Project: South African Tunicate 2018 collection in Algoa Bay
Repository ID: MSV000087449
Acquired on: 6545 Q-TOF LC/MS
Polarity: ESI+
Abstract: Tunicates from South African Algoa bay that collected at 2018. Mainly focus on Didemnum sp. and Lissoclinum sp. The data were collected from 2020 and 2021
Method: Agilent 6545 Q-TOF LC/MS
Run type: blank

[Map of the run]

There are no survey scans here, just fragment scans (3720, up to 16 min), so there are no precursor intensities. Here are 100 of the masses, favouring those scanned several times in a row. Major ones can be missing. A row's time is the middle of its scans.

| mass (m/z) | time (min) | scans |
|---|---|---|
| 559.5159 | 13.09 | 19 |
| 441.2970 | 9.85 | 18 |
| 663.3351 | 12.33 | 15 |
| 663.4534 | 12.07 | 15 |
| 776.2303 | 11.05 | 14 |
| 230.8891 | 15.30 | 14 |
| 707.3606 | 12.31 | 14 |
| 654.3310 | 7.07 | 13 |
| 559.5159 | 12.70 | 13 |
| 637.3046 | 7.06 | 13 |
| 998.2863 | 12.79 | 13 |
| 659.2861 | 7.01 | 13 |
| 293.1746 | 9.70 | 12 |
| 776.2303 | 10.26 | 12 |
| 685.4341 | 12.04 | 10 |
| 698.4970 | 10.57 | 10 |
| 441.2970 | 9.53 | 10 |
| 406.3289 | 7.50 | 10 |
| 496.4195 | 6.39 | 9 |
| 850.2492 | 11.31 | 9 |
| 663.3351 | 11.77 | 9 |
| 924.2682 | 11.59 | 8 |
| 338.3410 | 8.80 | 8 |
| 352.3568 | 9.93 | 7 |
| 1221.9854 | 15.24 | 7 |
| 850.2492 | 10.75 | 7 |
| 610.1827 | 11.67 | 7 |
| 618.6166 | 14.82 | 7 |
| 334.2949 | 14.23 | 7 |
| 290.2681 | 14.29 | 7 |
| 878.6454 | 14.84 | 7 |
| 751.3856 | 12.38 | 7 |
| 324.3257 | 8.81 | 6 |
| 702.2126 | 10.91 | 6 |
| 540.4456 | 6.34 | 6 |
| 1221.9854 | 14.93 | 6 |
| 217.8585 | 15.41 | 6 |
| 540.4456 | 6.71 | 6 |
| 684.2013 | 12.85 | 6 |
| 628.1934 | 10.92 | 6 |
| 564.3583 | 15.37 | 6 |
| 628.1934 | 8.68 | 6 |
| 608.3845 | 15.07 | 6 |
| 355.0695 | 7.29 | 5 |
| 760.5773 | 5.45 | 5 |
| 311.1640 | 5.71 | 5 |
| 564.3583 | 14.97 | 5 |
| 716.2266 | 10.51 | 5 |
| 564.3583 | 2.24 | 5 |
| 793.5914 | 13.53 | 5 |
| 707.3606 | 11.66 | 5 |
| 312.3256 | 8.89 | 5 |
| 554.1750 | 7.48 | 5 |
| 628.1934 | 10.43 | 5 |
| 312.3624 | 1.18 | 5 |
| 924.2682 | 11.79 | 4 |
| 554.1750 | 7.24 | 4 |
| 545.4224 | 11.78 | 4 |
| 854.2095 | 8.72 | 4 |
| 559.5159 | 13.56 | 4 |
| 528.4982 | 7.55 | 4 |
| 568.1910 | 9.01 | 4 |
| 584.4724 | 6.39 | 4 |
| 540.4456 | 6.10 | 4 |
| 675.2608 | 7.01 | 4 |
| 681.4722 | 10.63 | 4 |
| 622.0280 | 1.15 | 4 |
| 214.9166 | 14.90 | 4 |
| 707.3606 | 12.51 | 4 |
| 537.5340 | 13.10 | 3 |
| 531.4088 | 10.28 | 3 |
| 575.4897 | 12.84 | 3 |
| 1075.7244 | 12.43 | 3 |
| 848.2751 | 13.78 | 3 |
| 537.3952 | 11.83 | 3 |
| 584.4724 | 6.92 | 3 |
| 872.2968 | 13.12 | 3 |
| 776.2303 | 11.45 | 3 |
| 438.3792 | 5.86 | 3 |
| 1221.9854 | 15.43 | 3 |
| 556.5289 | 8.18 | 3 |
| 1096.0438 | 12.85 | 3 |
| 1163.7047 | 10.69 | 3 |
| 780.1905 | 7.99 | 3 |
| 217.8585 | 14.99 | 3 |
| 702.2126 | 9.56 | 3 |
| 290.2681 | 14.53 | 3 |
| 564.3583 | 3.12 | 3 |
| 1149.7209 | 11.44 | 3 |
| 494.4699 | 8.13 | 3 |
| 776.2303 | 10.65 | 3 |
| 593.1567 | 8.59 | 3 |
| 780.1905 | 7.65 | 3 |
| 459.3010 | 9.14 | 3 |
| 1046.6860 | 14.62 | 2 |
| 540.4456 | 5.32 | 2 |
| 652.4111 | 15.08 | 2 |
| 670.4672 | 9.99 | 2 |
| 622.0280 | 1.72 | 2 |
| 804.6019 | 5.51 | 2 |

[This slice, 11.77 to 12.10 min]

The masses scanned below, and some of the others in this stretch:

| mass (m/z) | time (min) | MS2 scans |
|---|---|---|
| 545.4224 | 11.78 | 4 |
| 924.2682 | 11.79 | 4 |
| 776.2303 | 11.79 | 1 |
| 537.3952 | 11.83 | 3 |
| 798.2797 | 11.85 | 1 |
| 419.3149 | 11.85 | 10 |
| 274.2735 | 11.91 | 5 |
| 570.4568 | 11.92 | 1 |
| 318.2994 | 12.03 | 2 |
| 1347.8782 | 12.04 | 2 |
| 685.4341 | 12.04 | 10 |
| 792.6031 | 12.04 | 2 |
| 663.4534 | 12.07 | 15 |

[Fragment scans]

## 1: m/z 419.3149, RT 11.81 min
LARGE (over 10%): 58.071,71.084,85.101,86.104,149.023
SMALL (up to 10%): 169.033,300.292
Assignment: Ion formula C26H43O4+; adduct and structure open. This scan alone may not settle the call.

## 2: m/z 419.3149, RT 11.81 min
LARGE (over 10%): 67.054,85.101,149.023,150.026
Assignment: Tentative composition C26H43O4+. Class: Benzene and substituted derivatives.
Ranked candidates for C26H42O4 [M+H]+:
Diisononyl phthalate, CC(C)CCCCCCOC(=O)c1ccccc1C(=O)OCCCCCCC(C)C (0.26)
Octyl decyl phthalate, CCCCCCCCCCOC(=O)c1ccccc1C(=O)OCCCCCCCC (0.05)
bis(2-ethylheptyl) benzene-1,2-dicarboxylate, CCCCCC(CC)COC(=O)c1ccccc1C(=O)OCC(CC)CCCCC (0.04)
CCCCCCCCCCCCOC(=O)c1ccccc1C(=O)OC(CC)C(C)C (0.03)
Dinonyl phthalate, CCCCCCCCCOC(=O)c1ccccc1C(=O)OCCCCCCCCC (0.03)
none of these (0.59)
Assigned peaks:
67.054 = C5H7+
85.101 = C6H13+
149.023 = C8H5O3+

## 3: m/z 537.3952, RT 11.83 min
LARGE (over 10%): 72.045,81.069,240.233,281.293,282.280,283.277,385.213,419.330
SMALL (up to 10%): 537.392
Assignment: Tentative composition C35H53O4+. This scan alone may not settle the call. Much of the strong signal is not assigned to this ion.

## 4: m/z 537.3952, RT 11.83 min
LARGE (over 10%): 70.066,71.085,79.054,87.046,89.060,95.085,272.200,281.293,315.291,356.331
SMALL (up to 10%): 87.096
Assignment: Fragments with one fitting formula: 95.085 C7H11+, 89.060 C4H9O2+, 79.054 C6H7+, 71.085 C5H11+, 70.066 C4H8N+. Often a marker: 89.060 (polyethylene glycol unit), 70.066 (proline immonium); isomers are possible.

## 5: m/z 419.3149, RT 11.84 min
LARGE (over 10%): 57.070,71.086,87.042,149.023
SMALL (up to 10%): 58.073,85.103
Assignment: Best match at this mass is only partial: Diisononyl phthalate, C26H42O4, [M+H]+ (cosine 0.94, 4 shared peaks). Formula candidates: C26H43O4+ 0.76. Top candidate: [M+H]+ of C26H42O4. Under C26H43O4+: fragment formulas: 149.023 C8H5O3+, 71.086 C5H11+, 57.070 C4H9+.

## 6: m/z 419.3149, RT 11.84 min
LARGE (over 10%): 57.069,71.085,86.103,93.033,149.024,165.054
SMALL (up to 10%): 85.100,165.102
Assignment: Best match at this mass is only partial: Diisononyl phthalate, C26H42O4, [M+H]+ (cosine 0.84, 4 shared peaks). Formula candidates: C26H43O4+ 0.83. Top candidate: [M+H]+ of C26H42O4. Under C26H43O4+: assigned ions: 165.054 C9H9O3+, 149.024 C8H5O3+, 93.033 C6H5O+, 85.100 C6H13+, 71.085 C5H11+.

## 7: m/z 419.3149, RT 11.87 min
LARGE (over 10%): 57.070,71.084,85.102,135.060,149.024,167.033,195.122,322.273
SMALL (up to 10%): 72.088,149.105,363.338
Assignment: C26H43O4+; most likely C26H42O4 as [M+H]+. No structure assigned. Class: Benzene and substituted derivatives. This scan alone may not settle the call.
Ranked candidates for C26H42O4 [M+H]+:
Diisononyl phthalate, CC(C)CCCCCCOC(=O)c1ccccc1C(=O)OCCCCCCC(C)C (0.27)
Octyl decyl phthalate, CCCCCCCCCCOC(=O)c1ccccc1C(=O)OCCCCCCCC (0.04)
Dinonyl phthalate, CCCCCCCCCOC(=O)c1ccccc1C(=O)OCCCCCCCCC (0.03)
none of these (0.66)
Assigned peaks:
57.070 = C4H9+
85.102 = C6H13+
149.024 = C8H5O3+

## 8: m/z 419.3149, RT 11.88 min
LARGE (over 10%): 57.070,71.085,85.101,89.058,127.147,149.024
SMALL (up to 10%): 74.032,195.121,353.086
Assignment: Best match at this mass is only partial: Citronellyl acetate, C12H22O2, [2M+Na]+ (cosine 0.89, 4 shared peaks). Formula candidates: C26H43O4+ 0.86. Under C26H43O4+: fragment formulas: 149.024 C8H5O3+, 127.147 C9H19+, 85.101 C6H13+, 71.085 C5H11+, 57.070 C4H9+.

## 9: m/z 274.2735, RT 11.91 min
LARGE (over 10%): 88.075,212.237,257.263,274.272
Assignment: Ion formula C16H36NO2+; adduct and structure open.
Ranked candidates:
Palmitic acid, CCCCCCCCCCCCCCCC(=O)O as [M+NH4]+ (0.26)
Lauryldiethanolamine, CCCCCCCCCCCCN(CCO)CCO as [M+H]+ (0.06)
none of these (0.68)
Assigned peaks:
88.075 = C4H10NO+
212.237 = C14H30N+ (loss of C2H6O2)
274.272 = C16H36NO2+ precursor

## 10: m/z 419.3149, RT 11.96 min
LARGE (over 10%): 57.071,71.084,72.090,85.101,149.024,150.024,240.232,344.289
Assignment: C26H43O4+; most likely C26H42O4 as [M+H]+. No structure assigned. Class: Benzene and substituted derivatives. This scan alone may not settle the call.
Assigned peaks:
57.071 = C4H9+
85.101 = C6H13+
149.024 = C8H5O3+

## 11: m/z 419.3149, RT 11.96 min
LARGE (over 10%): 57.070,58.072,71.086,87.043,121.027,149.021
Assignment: Ion formula C26H43O4+; adduct and structure open. This scan alone may not settle the call. Much of the strong signal is not assigned to this ion.

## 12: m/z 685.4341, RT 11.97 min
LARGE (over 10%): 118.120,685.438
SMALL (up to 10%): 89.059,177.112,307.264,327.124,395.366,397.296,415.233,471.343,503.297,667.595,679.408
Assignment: Ion formula C42H63NaO4P+; adduct and structure open. Another ion of the same compound would help confirm this.

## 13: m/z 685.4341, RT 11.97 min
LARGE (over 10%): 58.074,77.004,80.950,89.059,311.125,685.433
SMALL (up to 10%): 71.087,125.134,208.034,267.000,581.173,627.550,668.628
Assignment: Tentative composition C42H63NaO4P+. Another ion of the same compound would help confirm this.

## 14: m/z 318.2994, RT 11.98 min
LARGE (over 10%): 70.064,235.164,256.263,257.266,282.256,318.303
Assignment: Formula candidates: C18H40NO3+ 0.35. Fragments with one fitting formula: 70.064 C4H8N+. Often a marker: 70.064 (proline immonium); isomers are possible.

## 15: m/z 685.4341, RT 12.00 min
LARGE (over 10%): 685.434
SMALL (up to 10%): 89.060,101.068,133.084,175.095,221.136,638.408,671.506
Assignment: Ion formula C42H63NaO4P+; adduct and structure open. Another ion of the same compound would help confirm this.

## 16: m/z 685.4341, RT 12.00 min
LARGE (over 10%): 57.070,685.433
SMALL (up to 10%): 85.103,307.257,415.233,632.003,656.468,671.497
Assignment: C42H63NaO4P+; most likely C42H63O4P as [M+Na]+. No structure assigned. Another ion of the same compound would help confirm this.
Assigned peaks:
57.070 = C4H9+
685.433 = C42H63NaO4P+ precursor

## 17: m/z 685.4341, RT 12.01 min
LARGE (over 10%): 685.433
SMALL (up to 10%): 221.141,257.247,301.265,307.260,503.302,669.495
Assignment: Ion formula C42H63NaO4P+; adduct and structure open. Another ion of the same compound would help confirm this.

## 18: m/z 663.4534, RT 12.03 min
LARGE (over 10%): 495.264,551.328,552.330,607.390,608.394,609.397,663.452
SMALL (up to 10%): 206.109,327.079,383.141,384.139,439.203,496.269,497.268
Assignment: Comes out with scan 16, and together they fit one molecule, C42H63O4P, as [M+Na]+ there and [M+H]+ here. C42H63O4P, seen as [M+H]+. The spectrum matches Tris(2,4-di-tert-butylphenyl)phosphate, CC(C)(C)c1ccc(OP(=O)(Oc2ccc(C(C)(C)C)cc2C(C)(C)C)Oc2ccc(C(C)(C)C)cc2C(C)(C)C)c(C(C)(C)C)c1 (MSI level 2). (Organic phosphoric acids and derivatives).
Assigned peaks:
383.141 = C22H24O4P+
439.203 = C26H32O4P+
495.264 = C30H40O4P+
551.328 = C34H48O4P+
607.390 = C38H56O4P+ (loss of C4H8)
663.452 = C42H64O4P+ precursor

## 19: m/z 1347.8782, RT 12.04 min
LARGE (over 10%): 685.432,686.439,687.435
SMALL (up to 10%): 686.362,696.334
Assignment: Elutes with scan 18, and together they fit one molecule, C42H63O4P, as [M+H]+ there and [2M+Na]+ here. So this ion is probably C84H126NaO8P2+.

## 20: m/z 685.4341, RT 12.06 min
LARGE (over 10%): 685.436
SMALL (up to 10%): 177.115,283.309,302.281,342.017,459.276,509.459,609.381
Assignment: Comes out with scan 18, and the two masses fit one molecule, C42H63O4P, as [M+H]+ there and [M+Na]+ here. So this ion is probably C42H63NaO4P+.

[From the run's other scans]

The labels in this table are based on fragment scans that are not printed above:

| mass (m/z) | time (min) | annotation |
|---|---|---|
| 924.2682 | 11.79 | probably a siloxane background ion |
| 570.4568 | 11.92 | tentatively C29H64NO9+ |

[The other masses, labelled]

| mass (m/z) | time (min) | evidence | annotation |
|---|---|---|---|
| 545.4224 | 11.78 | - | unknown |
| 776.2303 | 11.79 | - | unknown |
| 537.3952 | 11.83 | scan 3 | tentatively C35H53O4+ (the spectrum may be mixed) |
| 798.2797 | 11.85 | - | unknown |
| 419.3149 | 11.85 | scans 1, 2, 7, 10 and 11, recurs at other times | probably C26H42O4 [M+H]+ (perhaps background, or a peak's tail) |
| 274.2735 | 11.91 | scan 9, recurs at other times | C16H36NO2+ (perhaps background, or a peak's tail) |
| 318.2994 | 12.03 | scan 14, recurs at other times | unknown (perhaps background, or a peak's tail) |
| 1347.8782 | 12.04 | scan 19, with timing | probably [2M+Na]+ of the molecule that gives 663.4534 (putatively Tris(2,4-di-tert-butylphenyl)phosphate), usually a lab contaminant |
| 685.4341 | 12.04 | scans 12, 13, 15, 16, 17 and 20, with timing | probably [M+Na]+ of the molecule that gives 663.4534 (putatively Tris(2,4-di-tert-butylphenyl)phosphate), usually a lab contaminant |
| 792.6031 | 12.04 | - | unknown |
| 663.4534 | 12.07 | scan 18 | putatively Tris(2,4-di-tert-butylphenyl)phosphate, C42H63O4P [M+H]+, usually a lab contaminant |

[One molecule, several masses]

- At 12.07 min, 3 masses probably come from one molecule, putatively Tris(2,4-di-tert-butylphenyl)phosphate (C42H63O4P), usually a lab contaminant: 663.4534 [M+H]+, 685.4341 [M+Na]+ and 1347.8782 [2M+Na]+.